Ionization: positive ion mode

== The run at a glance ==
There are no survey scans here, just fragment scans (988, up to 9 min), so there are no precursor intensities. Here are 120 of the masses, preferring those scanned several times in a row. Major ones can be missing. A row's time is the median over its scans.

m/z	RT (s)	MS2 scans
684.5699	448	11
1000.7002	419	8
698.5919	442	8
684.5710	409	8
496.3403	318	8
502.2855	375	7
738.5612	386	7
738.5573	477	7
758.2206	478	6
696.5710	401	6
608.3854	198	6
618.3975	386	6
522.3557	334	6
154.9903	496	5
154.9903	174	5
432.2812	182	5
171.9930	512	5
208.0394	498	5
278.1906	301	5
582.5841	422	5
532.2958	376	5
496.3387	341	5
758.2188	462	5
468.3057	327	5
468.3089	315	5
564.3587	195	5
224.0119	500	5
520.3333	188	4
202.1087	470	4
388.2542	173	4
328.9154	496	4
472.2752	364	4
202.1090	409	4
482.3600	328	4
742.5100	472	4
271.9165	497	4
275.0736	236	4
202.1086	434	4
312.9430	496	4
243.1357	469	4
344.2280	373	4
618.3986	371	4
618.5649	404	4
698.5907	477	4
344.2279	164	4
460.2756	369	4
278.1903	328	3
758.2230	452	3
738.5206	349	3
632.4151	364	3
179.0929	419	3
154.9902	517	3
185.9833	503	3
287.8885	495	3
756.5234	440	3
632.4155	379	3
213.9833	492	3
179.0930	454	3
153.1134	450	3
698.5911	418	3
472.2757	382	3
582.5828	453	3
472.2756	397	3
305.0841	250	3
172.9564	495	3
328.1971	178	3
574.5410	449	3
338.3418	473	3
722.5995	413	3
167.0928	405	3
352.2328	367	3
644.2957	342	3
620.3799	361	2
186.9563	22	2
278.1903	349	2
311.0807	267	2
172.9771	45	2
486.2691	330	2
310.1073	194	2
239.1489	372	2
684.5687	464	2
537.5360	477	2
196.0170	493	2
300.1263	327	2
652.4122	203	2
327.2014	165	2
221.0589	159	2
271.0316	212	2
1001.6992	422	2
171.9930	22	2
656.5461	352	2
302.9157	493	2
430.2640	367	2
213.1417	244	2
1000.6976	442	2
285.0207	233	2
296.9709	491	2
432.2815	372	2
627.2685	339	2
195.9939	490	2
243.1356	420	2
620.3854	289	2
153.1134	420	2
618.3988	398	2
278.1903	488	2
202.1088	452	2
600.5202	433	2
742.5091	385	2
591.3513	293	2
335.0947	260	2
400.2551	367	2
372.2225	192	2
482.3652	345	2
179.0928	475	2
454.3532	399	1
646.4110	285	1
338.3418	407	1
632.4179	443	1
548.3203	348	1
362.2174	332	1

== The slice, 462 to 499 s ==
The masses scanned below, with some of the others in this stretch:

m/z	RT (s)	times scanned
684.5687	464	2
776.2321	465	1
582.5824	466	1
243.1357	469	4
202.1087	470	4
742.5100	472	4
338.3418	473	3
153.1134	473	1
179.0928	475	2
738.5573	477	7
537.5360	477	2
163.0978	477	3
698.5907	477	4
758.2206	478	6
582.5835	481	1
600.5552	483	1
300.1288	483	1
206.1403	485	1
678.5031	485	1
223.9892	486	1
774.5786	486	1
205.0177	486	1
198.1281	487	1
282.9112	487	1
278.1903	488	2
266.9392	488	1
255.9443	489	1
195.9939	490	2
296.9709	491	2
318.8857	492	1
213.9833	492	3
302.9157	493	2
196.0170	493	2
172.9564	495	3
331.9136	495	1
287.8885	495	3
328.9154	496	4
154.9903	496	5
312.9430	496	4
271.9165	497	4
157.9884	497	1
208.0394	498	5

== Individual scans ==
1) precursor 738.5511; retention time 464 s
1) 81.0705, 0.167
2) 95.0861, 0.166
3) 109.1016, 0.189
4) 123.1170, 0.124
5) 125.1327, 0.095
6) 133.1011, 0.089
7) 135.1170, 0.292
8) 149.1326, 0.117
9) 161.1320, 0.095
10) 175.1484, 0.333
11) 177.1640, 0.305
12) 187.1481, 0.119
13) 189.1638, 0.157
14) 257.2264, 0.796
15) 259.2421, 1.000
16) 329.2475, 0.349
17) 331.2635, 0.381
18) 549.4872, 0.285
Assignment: Ranked ion formulas (unconfirmed): C42H76NO9+, score 0.80. The first would be C42H75NO9 as [M+H]+. Under C42H76NO9+: assigned ions: 331.2635 C22H35O2+, 329.2475 C22H33O2+, 259.2421 C19H31+, 257.2264 C19H29+, 189.1638 C14H21+, 187.1481 C14H19+, 177.1640 C13H21+, 175.1484 C13H19+, 149.1326 C11H17+, 135.1170 C10H15+, 133.1011 C10H13+, 125.1327 C9H17+, 123.1170 C9H15+, 109.1016 C8H13+, 95.0861 C7H11+, 81.0705 C6H9+.

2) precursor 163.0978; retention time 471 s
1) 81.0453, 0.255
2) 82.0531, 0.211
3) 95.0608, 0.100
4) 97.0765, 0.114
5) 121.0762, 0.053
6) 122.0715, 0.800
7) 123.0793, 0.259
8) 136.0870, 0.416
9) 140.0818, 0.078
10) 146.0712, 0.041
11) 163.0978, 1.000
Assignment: Composition C8H11N4+; not identified further. Estimated probability 1.00.
Peak assignments: 81.0453 = C4H5N2+ | 95.0608 = C5H7N2+ | 97.0765 = C5H9N2+ | 121.0762 = C7H9N2+ | 122.0715 = C6H8N3+ | 123.0793 = C6H9N3+• | 136.0870 = C7H10N3+ | 146.0712 = C8H8N3+ | 163.0978 = C8H11N4+ precursor

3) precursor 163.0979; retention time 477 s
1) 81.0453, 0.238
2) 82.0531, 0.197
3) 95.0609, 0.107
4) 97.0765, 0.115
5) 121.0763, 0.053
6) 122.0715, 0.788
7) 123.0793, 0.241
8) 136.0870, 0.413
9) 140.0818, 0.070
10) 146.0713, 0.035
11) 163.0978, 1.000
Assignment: Composition C8H11N4+; not identified further. Estimated probability 1.00.
Peak assignments: 81.0453 = C4H5N2+ | 95.0609 = C5H7N2+ | 97.0765 = C5H9N2+ | 121.0763 = C7H9N2+ | 122.0715 = C6H8N3+ | 123.0793 = C6H9N3+• | 136.0870 = C7H10N3+ | 146.0713 = C8H8N3+ | 163.0978 = C8H11N4+ precursor

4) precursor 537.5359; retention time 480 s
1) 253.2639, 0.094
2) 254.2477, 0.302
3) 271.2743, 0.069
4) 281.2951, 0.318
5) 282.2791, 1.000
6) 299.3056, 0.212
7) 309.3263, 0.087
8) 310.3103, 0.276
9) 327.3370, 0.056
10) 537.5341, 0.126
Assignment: C34H69N2O2+; most likely C34H68N2O2 as [M+H]+. No structure assigned. Estimated probability 0.99.
Peak assignments: 253.2639 = C16H33N2+ | 281.2951 = C18H37N2+ | 282.2791 = C18H36NO+ | 327.3370 = C20H43N2O+ | 537.5341 = C34H69N2O2+ precursor

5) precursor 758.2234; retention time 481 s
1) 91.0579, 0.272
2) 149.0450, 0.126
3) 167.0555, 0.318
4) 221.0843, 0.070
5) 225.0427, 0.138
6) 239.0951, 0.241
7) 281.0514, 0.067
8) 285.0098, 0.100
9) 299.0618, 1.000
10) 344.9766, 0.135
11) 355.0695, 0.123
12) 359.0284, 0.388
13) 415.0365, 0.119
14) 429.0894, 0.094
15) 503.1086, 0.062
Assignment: Likely siloxane background ion. Estimated probability 0.95.

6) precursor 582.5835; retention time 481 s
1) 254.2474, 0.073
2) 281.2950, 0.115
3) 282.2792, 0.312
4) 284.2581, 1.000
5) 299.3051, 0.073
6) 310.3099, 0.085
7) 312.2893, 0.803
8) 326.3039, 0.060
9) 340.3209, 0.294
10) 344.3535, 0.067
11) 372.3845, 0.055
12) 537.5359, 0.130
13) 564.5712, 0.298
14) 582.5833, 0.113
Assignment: Composition C37H76NO3+; not identified further.

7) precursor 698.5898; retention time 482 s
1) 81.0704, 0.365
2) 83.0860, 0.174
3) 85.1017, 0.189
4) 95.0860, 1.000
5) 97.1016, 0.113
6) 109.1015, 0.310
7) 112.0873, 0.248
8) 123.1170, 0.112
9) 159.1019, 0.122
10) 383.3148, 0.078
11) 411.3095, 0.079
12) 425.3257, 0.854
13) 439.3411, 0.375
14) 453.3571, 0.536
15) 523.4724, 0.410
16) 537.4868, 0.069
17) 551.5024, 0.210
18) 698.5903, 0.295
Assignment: [M+H]+ of DGTS 31:0, C41H79NO7 (rule-based lipid annotation).
Peak assignments: 81.0704 = C6H9+ | 83.0860 = C6H11+ | 85.1017 = C6H13+ | 95.0860 = C7H11+ | 97.1016 = C7H13+ | 109.1015 = C8H13+ | 123.1170 = C9H15+ | 159.1019 = C8H15O3+ | 523.4724 = C33H63O4+ | 698.5903 = C41H80NO7+ precursor

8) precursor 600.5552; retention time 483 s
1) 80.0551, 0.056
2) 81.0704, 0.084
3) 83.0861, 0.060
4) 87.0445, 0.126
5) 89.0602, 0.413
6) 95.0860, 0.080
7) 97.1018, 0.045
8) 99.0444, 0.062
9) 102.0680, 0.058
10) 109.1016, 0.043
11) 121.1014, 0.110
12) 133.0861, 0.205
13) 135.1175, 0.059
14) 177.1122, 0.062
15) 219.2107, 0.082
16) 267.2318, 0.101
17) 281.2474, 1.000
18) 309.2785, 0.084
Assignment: Small ions: 135.1175 C10H15+, 121.1014 C9H13+, 99.0444 C5H7O2+, 95.0860 C7H11+, 89.0602 C4H9O2+, 87.0445 C4H7O2+, 83.0861 C6H11+, 81.0704 C6H9+.

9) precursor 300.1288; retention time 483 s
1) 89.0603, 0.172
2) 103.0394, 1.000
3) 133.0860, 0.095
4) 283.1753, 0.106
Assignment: Ranked ion formulas (unconfirmed): C10H22NO9+, score 0.85. Under C10H22NO9+: peaks explained: 133.0860 C6H13O3+, 103.0394 C4H7O3+, 89.0603 C4H9O2+.

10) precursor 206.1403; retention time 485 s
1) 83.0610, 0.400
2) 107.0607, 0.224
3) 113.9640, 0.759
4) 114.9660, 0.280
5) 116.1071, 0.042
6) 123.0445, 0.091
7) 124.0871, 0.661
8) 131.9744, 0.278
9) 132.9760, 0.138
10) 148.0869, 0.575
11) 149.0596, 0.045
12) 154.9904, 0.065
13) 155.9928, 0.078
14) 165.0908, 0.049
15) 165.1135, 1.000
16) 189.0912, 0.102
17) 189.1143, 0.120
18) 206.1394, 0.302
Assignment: Composition C10H16N5+; not identified further. A better scan would help confirm this. Estimated probability 0.98.
Peak assignments: 83.0610 = C4H7N2+ | 107.0607 = C6H7N2+ | 124.0871 = C6H10N3+ | 148.0869 = C8H10N3+ | 165.1135 = C8H13N4+ | 189.1143 = C10H13N4+ | 206.1394 = C10H16N5+ precursor

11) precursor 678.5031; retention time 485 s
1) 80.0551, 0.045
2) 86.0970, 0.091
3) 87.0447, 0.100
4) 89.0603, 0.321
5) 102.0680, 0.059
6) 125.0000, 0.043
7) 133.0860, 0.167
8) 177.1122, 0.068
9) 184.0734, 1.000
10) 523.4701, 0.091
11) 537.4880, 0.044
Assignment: Small ions: 89.0603 C4H9O2+, 87.0447 C4H7O2+, 86.0970 C5H12N+.

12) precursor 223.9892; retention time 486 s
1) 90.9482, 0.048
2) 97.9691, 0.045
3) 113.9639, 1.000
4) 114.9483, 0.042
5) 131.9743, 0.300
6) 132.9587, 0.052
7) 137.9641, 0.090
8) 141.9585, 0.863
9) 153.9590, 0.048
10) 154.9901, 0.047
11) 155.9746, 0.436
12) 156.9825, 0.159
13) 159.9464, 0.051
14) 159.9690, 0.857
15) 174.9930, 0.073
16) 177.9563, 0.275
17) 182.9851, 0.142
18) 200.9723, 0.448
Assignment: Likely inorganic or metal-containing ion. Estimated probability 0.80.

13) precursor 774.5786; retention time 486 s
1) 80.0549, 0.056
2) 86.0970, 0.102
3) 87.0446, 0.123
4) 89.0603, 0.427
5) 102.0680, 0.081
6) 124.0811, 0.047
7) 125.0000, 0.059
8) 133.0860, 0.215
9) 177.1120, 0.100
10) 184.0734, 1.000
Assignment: Tentative composition C46H81NO6P+. Estimated probability 0.57.
Peak assignments: 86.0970 = C5H12N+ | 87.0446 = C4H7O2+ | 125.0000 = C2H6O4P+ | 184.0734 = C5H15NO4P+

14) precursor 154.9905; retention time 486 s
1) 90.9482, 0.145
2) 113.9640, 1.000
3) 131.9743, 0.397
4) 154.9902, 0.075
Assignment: Likely inorganic or metal-containing ion. Estimated probability 0.80.

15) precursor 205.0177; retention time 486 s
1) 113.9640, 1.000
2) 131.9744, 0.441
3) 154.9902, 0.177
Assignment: Likely inorganic or metal-containing ion. Estimated probability 0.80.

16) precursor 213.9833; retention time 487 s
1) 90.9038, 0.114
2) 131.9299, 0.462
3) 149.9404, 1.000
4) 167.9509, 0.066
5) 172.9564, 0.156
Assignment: Likely inorganic or metal-containing ion. Estimated probability 0.80.

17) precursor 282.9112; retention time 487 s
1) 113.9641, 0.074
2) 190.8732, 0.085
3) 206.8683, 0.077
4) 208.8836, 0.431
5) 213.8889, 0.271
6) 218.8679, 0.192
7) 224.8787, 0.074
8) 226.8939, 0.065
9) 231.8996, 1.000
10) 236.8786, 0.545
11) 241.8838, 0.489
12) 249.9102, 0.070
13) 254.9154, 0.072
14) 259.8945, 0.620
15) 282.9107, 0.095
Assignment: Likely inorganic or metal-containing ion. Estimated probability 0.80.

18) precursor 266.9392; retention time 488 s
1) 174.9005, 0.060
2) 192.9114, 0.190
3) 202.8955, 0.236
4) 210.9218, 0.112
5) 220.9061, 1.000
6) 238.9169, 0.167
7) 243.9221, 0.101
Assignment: Likely inorganic or metal-containing ion. Estimated probability 0.80.

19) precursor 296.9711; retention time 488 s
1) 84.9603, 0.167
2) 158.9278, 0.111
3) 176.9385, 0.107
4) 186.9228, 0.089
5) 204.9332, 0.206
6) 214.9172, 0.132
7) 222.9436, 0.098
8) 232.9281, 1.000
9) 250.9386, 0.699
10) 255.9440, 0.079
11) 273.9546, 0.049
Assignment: Likely inorganic or metal-containing ion. Estimated probability 0.80.

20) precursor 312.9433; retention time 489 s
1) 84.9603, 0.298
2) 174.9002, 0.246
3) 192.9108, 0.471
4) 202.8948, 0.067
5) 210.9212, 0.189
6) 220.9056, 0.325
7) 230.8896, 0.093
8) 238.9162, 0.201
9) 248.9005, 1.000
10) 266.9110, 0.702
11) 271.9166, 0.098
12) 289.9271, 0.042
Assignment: Likely inorganic or metal-containing ion. Estimated probability 0.80.

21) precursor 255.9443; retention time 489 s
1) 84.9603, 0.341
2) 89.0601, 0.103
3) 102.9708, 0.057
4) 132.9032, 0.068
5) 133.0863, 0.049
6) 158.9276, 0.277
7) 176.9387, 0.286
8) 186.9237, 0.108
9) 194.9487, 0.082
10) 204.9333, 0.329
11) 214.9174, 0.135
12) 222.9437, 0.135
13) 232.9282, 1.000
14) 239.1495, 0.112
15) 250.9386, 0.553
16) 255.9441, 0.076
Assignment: Likely inorganic or metal-containing ion. Estimated probability 0.80.

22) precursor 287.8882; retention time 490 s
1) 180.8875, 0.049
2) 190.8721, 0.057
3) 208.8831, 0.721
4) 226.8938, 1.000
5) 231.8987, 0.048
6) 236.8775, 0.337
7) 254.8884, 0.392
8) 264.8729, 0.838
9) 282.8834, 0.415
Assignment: Likely inorganic or metal-containing ion. Estimated probability 0.80.

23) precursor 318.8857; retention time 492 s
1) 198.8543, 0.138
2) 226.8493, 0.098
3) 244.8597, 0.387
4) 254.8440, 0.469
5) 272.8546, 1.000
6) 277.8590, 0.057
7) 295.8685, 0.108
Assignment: Likely inorganic or metal-containing ion. Estimated probability 0.80.

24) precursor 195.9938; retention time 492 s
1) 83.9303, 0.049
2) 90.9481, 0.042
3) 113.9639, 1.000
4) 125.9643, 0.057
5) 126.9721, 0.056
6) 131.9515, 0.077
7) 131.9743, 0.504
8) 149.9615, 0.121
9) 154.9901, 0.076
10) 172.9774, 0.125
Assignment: Likely inorganic or metal-containing ion. Estimated probability 0.80.

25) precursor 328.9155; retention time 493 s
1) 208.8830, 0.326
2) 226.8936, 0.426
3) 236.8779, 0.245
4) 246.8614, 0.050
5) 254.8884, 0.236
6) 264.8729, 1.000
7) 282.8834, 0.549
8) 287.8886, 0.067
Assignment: Likely inorganic or metal-containing ion. Estimated probability 0.80.

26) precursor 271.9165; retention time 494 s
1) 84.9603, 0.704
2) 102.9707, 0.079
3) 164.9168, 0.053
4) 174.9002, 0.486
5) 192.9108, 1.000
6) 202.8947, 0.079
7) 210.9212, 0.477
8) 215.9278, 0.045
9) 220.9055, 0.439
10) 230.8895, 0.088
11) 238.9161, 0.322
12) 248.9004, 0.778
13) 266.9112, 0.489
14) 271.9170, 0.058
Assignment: Likely inorganic or metal-containing ion. Estimated probability 0.80.

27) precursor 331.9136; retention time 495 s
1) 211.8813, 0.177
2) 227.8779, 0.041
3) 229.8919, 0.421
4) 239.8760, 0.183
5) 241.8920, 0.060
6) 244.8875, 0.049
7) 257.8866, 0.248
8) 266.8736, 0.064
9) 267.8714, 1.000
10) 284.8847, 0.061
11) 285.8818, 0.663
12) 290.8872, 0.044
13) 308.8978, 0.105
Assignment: Likely inorganic or metal-containing ion. Estimated probability 0.80.

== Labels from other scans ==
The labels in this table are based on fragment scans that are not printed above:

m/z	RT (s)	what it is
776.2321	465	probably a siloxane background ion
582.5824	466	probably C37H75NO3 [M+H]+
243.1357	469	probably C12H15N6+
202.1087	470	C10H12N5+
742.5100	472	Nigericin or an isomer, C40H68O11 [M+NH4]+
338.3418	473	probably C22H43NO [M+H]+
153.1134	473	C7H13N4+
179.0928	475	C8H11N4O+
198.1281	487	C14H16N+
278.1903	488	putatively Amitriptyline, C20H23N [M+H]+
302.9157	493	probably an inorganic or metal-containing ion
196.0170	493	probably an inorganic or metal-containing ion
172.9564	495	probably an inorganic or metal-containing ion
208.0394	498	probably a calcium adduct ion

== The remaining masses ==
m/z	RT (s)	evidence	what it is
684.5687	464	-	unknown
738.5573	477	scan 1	unknown
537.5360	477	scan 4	probably C34H68N2O2 [M+H]+
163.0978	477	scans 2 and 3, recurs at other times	C8H11N4+ (perhaps background, or a peak's tail)
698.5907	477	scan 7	DGTS 31:0, C41H79NO7 [M+H]+
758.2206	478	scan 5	probably a siloxane background ion
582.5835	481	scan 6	probably C37H76NO3+
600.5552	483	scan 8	unknown
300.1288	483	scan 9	unknown
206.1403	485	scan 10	probably C10H16N5+
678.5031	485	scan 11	unknown
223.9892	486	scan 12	probably an inorganic or metal-containing ion
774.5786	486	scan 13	tentatively C46H81NO6P+
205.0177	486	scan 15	probably an inorganic or metal-containing ion
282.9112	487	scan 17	probably an inorganic or metal-containing ion
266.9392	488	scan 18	probably an inorganic or metal-containing ion
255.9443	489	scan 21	probably an inorganic or metal-containing ion
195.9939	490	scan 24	probably an inorganic or metal-containing ion
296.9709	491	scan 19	probably an inorganic or metal-containing ion
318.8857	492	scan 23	probably an inorganic or metal-containing ion
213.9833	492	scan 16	probably an inorganic or metal-containing ion
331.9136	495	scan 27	probably an inorganic or metal-containing ion
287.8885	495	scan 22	probably an inorganic or metal-containing ion
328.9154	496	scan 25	probably an inorganic or metal-containing ion
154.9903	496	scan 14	probably an inorganic or metal-containing ion
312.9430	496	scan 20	probably an inorganic or metal-containing ion
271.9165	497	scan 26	probably an inorganic or metal-containing ion
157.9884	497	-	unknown